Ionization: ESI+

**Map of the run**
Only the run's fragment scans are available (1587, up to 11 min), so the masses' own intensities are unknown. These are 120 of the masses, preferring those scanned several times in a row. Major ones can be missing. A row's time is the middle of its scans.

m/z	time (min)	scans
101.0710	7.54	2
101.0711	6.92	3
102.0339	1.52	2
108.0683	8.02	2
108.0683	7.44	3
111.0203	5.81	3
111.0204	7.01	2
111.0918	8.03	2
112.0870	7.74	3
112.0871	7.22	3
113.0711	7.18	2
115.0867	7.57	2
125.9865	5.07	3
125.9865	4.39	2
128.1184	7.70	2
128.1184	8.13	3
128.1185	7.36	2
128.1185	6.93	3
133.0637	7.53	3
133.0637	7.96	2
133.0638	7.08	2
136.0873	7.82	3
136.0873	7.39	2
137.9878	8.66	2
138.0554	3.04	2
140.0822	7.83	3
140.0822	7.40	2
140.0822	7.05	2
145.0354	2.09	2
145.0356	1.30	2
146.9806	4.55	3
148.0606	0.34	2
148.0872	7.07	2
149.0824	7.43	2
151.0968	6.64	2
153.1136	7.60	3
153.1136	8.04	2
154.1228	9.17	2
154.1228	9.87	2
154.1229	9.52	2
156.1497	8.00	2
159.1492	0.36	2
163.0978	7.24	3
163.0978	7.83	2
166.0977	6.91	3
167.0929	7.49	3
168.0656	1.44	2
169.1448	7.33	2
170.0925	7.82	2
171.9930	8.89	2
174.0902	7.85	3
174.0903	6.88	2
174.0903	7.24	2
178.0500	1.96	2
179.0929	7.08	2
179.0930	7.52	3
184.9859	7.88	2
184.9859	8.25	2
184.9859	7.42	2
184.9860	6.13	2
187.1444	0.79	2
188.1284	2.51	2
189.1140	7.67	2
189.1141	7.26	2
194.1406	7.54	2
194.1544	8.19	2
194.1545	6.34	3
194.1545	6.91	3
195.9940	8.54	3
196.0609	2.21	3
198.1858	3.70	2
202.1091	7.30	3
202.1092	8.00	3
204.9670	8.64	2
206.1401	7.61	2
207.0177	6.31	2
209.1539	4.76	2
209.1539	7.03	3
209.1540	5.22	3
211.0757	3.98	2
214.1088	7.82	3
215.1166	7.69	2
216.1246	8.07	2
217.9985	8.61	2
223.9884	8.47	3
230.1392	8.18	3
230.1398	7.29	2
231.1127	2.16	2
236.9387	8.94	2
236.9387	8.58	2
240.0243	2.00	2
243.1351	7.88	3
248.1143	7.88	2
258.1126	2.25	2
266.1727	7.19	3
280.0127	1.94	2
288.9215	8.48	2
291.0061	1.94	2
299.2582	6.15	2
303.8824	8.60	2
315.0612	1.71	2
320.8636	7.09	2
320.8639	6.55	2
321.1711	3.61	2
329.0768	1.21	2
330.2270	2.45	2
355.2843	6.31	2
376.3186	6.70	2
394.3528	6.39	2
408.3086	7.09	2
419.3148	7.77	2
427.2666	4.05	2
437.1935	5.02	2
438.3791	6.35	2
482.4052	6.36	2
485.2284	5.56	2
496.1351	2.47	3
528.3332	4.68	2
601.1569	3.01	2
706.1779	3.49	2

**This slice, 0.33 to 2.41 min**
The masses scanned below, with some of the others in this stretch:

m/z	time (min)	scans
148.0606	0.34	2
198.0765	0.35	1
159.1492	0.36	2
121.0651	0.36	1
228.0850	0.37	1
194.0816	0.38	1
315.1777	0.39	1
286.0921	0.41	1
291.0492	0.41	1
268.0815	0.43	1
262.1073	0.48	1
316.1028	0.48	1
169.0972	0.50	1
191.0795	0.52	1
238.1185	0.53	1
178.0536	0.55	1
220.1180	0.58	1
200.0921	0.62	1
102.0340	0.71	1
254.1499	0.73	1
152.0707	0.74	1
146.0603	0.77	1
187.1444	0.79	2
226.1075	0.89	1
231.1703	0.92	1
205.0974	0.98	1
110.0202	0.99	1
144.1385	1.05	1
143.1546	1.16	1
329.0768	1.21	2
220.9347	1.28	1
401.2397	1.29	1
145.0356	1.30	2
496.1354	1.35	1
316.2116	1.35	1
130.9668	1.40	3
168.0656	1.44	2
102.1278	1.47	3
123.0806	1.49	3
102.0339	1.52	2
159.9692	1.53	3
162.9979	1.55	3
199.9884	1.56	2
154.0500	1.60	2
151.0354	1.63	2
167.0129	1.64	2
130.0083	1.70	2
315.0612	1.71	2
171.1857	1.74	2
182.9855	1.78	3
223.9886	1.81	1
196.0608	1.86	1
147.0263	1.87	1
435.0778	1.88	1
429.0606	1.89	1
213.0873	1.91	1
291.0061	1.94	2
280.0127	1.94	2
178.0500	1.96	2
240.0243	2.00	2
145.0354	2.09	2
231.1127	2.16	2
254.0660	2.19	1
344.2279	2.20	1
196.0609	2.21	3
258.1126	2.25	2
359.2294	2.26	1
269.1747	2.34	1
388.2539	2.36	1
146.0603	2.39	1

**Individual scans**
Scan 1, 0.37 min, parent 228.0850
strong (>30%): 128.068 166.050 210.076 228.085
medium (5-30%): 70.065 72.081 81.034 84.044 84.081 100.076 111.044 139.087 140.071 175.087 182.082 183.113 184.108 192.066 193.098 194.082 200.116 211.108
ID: Ion formula probably C8H15NNaO5+. This ion alone may not settle the call.

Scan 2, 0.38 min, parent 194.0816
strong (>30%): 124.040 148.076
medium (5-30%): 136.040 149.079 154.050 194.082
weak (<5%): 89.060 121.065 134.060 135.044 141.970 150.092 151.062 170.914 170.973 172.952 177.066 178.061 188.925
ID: Ion formula probably C10H12NO3+.
Annotated peaks:
- 89.060 = C4H9O2+ (loss of C6H3NO)
- 124.040 = C6H6NO2+ (loss of C4H6O)
- 134.060 = C8H8NO+ (loss of C2H4O2)
- 136.040 = C7H6NO2+ (loss of C3H6O)
- 148.076 = C9H10NO+ (loss of CH2O2)
- 150.092 = C9H12NO+ (loss of CO2)
- 154.050 = C7H8NO3+ (loss of C3H4)
- 194.082 = precursor

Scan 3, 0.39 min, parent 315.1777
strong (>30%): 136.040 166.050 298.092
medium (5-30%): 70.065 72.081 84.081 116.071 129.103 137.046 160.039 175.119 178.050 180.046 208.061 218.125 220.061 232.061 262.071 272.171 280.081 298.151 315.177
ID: Neutral losses: NH3 to 298.151, HNCO to 272.171. Small ions: 137.046 C5H5N4O+, 129.103 C6H13N2O+, 116.071 C5H10NO2+, 84.081 C5H10N+, 72.081 C4H10N+, 70.065 C4H8N+. No confident formula. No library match.

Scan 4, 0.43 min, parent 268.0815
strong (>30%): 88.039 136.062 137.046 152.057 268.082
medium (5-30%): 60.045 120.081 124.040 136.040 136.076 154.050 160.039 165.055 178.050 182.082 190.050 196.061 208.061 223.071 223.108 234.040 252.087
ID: Ion formula probably C12H14NO6+.
Annotated peaks:
- 60.045 = C2H6NO+
- 88.039 = C3H6NO2+ (loss of C9H8O4)
- 120.081 = C8H10N+ (loss of C4H4O6)
- 124.040 = C6H6NO2+ (loss of C6H8O4)
- 136.040 = C7H6NO2+ (loss of C5H8O4)
- 136.076 = C8H10NO+ (loss of C4H4O5)
- 154.050 = C7H8NO3+ (loss of C5H6O3)
- 160.039 = C9H6NO2+ (loss of C3H8O4)
- 165.055 = C9H9O3+ (loss of C3H5NO3)
- 178.050 = C9H8NO3+ (loss of C3H6O3)
- 182.082 = C9H12NO3+ (loss of C3H2O3)
- 190.050 = C10H8NO3+ (loss of C2H6O3)
- 196.061 = C9H10NO4+ (loss of C3H4O2)
- 208.061 = C10H10NO4+ (loss of C2H4O2)
- 234.040 = C11H8NO5+
- 268.082 = precursor

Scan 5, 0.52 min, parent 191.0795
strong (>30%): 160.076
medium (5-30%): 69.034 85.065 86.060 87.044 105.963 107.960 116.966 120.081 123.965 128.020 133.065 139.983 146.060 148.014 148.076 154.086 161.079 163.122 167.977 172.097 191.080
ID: Composition C8H12N2NaO2+; not identified further. This ion alone may not settle the call. Some main peaks are unassigned, so the spectrum may be mixed.

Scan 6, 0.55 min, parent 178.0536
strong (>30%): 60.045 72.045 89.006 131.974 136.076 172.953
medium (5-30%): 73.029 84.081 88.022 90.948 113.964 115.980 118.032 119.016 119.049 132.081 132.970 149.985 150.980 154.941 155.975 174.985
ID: [M+H]+ of C6H11NO3S; best candidate, uncertain: 3-(acetamidomethylsulfanyl)propanoic acid, CC(=O)NCSCCC(=O)O.
Candidates for C6H11NO3S [M+H]+, with the chance of each:
- 3-(acetamidomethylsulfanyl)propanoic acid, CC(=O)NCSCCC(=O)O (0.62)
- none of these (0.38)
Annotated peaks:
- 60.045 = C2H6NO+ (loss of C4H6O2S)
- 72.045 = C3H6NO+ (loss of C3H6O2S)
- 73.029 = C3H5O2+ (loss of C3H7NOS)
- 84.081 = C5H10N+ (loss of CH2O3S)
- 88.022 = C3H6NS+ (loss of C3H6O3)
- 89.006 = C3H5OS+ (loss of C3H7NO2)
- 115.980 = C3H2NO2S+
- 118.032 = C4H8NOS+ (loss of C2H4O2)
- 119.016 = C4H7O2S+ (loss of C2H5NO)

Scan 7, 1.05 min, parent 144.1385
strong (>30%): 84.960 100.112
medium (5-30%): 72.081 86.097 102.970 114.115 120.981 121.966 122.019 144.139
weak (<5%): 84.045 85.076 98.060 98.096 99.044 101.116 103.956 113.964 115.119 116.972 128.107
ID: Composition C8H18NO+; not identified further. Some main peaks are unassigned, so the spectrum may be mixed.

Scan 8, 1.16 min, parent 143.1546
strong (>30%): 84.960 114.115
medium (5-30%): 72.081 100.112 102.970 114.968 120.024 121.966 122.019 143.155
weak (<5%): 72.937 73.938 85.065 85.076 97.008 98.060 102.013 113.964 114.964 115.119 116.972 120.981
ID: Likely formula C8H18N2 ([M+H]+, ion C8H19N2+). Some main peaks are unassigned, so the spectrum may be mixed.

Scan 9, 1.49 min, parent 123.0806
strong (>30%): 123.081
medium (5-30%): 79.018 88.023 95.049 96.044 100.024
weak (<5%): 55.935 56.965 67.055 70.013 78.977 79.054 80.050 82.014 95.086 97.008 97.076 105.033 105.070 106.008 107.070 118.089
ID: Likely formula C8H10O ([M+H]+, ion C8H11O+).

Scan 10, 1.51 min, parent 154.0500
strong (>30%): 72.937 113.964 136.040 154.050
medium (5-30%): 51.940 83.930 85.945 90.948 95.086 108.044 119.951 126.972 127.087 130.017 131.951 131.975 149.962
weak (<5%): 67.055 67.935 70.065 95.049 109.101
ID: Likely formula C7H7NO3 ([M+H]+, ion C7H8NO3+). Some main peaks are unassigned, so the spectrum may be mixed.

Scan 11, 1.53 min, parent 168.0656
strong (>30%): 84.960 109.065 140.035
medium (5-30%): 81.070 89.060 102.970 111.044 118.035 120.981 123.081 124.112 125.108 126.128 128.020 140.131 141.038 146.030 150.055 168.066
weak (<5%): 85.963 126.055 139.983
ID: Likely formula C8H9NO3 ([M+H]+, ion C8H10NO3+). Some main peaks are unassigned, so the spectrum may be mixed.

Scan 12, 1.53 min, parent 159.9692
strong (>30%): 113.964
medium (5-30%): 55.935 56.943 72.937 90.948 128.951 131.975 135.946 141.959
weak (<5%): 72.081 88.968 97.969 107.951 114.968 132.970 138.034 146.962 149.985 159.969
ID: Reads as inorganic or metal-containing ion.

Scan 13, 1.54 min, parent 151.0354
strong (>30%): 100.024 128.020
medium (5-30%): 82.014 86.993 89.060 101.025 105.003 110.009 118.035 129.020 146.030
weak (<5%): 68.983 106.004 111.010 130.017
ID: Likely magnesium adduct ion: MgC5H7N2O2+.

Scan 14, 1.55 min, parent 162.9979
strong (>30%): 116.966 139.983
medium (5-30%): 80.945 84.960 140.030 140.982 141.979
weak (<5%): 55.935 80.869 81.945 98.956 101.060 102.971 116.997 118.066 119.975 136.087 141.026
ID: Reads as inorganic or metal-containing ion.

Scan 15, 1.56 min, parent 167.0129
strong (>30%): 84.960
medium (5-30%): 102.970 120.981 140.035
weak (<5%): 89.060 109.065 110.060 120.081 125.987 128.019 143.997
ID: Likely calcium adduct ion: CaC5H7N2O2+.

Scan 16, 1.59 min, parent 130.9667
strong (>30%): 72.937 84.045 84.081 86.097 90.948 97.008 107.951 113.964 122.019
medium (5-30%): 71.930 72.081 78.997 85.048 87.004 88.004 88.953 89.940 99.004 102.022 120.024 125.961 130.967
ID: Likely iron adduct ion: FeC2H5NO2+.

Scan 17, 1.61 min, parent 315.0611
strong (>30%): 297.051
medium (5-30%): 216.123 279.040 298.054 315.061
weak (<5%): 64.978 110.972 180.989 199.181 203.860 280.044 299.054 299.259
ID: Ion formula probably C15H11N2O6+. The call may need more than this one scan.
Annotated peaks:
- 297.051 = C15H9N2O5+ (loss of H2O)
- 315.061 = precursor

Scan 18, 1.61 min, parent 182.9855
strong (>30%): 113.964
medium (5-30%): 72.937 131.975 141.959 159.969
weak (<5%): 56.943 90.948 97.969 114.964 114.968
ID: Reads as inorganic or metal-containing ion.

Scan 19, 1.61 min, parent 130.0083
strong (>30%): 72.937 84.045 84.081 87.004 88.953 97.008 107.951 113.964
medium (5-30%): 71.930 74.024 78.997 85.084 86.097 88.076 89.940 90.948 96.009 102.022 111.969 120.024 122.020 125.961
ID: No confident formula. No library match.

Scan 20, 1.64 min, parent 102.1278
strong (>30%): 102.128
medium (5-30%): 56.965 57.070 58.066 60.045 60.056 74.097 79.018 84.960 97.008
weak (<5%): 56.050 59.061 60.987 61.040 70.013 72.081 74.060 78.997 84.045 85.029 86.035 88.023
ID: Likely formula C6H15N ([M+H]+, ion C6H16N+).

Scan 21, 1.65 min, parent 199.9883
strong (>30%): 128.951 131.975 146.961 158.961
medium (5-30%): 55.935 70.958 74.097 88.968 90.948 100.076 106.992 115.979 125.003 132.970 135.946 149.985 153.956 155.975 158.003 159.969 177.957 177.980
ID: Reads as inorganic or metal-containing ion.

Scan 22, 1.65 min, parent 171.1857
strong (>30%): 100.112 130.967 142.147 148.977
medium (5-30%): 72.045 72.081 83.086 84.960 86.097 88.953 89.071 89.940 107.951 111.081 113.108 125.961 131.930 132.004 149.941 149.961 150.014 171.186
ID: Composition C10H23N2+; not identified further. A better scan would help confirm this. Some main peaks are unassigned, so the spectrum may be mixed.

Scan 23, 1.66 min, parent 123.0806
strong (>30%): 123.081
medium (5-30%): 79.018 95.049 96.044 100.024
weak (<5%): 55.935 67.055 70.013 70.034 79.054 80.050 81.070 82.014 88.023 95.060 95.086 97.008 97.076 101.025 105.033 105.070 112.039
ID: Likely formula C8H10O ([M+H]+, ion C8H11O+).

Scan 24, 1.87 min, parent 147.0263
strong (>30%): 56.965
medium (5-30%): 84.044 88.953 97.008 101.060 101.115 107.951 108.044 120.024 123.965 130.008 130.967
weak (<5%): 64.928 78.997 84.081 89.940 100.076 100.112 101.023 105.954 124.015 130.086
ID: No confident formula. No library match.

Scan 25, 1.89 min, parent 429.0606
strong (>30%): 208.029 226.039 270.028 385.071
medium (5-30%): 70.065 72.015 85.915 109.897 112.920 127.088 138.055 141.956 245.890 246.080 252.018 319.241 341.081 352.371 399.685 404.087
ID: Neutral losses: CO2 to 385.071. Small ions: 138.055 C7H8NO2+, 70.065 C4H8N+. No confident formula. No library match.

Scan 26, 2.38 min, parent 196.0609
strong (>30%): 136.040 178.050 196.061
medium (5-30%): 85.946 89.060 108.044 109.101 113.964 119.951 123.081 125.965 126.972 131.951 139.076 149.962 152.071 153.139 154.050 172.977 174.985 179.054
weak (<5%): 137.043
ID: [M+H]+ of C9H9NO4; best candidate, uncertain: N-Acetyl Mesalazine, CC(=O)Nc1ccc(O)c(C(=O)O)c1. Likely class: Benzene and substituted derivatives.
Candidates for C9H9NO4 [M+H]+, with the chance of each:
- N-Acetyl Mesalazine, CC(=O)Nc1ccc(O)c(C(=O)O)c1 (0.52)
- none of these (0.48)
Annotated peaks:
- 108.044 = C6H6NO+ (loss of C3H4O3)
- 136.040 = C7H6NO2+ (loss of C2H4O2)
- 152.071 = C8H10NO2+ (loss of CO2)
- 154.050 = C7H8NO3+ (loss of C2H2O)
- 178.050 = C9H8NO3+ (loss of H2O)
- 196.061 = precursor

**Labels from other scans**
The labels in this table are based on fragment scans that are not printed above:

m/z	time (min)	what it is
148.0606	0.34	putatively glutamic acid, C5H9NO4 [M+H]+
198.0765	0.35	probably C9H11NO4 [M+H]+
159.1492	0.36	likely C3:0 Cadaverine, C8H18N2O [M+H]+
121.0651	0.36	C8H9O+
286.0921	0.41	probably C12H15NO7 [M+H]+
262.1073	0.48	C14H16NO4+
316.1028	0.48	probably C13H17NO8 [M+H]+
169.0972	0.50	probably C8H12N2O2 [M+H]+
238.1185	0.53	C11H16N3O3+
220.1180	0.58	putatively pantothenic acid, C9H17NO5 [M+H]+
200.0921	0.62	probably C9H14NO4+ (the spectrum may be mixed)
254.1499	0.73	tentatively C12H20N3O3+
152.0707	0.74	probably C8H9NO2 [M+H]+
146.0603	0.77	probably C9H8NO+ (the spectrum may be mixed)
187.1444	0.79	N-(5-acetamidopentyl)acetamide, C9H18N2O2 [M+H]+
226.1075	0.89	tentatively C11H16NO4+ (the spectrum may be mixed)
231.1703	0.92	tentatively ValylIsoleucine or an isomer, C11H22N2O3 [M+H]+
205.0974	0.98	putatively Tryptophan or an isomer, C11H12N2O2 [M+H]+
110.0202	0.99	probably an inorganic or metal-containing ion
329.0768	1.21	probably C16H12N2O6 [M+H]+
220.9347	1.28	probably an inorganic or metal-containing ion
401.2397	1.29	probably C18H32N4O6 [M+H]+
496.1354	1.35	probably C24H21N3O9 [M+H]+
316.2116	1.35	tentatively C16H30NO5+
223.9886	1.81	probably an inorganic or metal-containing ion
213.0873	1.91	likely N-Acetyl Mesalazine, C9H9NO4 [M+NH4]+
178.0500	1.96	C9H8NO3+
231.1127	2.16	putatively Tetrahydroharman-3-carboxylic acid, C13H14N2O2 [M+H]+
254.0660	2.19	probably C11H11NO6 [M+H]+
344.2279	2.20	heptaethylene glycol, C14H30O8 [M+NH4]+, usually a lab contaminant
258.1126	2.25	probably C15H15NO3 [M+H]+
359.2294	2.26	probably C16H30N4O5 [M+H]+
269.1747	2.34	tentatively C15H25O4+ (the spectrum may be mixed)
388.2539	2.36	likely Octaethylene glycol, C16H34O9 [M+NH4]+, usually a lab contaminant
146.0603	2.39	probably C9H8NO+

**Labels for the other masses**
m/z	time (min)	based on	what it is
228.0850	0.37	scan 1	tentatively C8H15NNaO5+
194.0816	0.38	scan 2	tentatively C10H12NO3+
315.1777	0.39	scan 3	unassigned
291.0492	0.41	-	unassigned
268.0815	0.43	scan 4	tentatively C12H14NO6+
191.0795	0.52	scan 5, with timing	probably [M+Na]+ of the molecule that gives 169.0972 (C8H12N2O2)
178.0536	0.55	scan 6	tentatively 3-(acetamidomethylsulfanyl)propanoic acid, C6H11NO3S [M+H]+
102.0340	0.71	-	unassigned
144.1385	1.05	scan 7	probably C8H18NO+ (the spectrum may be mixed)
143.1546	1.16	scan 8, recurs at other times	probably C8H18N2 [M+H]+ (the spectrum may be mixed) (perhaps background, or a peak's tail)
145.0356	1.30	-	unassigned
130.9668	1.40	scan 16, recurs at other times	probably an iron adduct ion (perhaps background, or a peak's tail)
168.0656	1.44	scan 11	probably C8H9NO3 [M+H]+ (the spectrum may be mixed)
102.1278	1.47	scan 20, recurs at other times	probably C6H15N [M+H]+ (perhaps background, or a peak's tail)
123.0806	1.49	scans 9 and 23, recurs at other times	probably C8H10O [M+H]+ (perhaps background, or a peak's tail)
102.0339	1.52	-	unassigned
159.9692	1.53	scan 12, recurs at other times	probably an inorganic or metal-containing ion (perhaps background, or a peak's tail)
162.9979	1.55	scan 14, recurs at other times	probably an inorganic or metal-containing ion (perhaps background, or a peak's tail)
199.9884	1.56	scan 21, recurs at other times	probably an inorganic or metal-containing ion (perhaps background, or a peak's tail)
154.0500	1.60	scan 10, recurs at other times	probably C7H7NO3 [M+H]+ (the spectrum may be mixed) (perhaps background, or a peak's tail)
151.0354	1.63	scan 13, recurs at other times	probably a magnesium adduct ion (perhaps background, or a peak's tail)
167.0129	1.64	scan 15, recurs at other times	probably a calcium adduct ion (perhaps background, or a peak's tail)
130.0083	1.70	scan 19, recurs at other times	unassigned (perhaps background, or a peak's tail)
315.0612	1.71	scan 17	tentatively C15H11N2O6+
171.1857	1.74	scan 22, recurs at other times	probably C10H23N2+ (the spectrum may be mixed) (perhaps background, or a peak's tail)
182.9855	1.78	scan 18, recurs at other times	probably an inorganic or metal-containing ion (perhaps background, or a peak's tail)
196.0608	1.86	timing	probably [M+H]+ of the molecule that gives 213.0873 (likely N-Acetyl Mesalazine)
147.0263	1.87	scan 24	unassigned
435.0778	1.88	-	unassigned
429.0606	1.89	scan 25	unassigned
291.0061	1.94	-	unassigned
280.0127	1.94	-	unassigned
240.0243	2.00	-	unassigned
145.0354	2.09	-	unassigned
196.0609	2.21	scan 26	tentatively N-Acetyl Mesalazine, C9H9NO4 [M+H]+

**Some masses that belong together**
- At 0.50 min, 2 masses probably come from one molecule, C8H12N2O2: 169.0972 [M+H]+ and 191.0795 [M+Na]+.
- At 1.91 min, 2 masses probably come from one molecule, likely N-Acetyl Mesalazine (C9H9NO4): 213.0873 [M+NH4]+ and 196.0608 [M+H]+.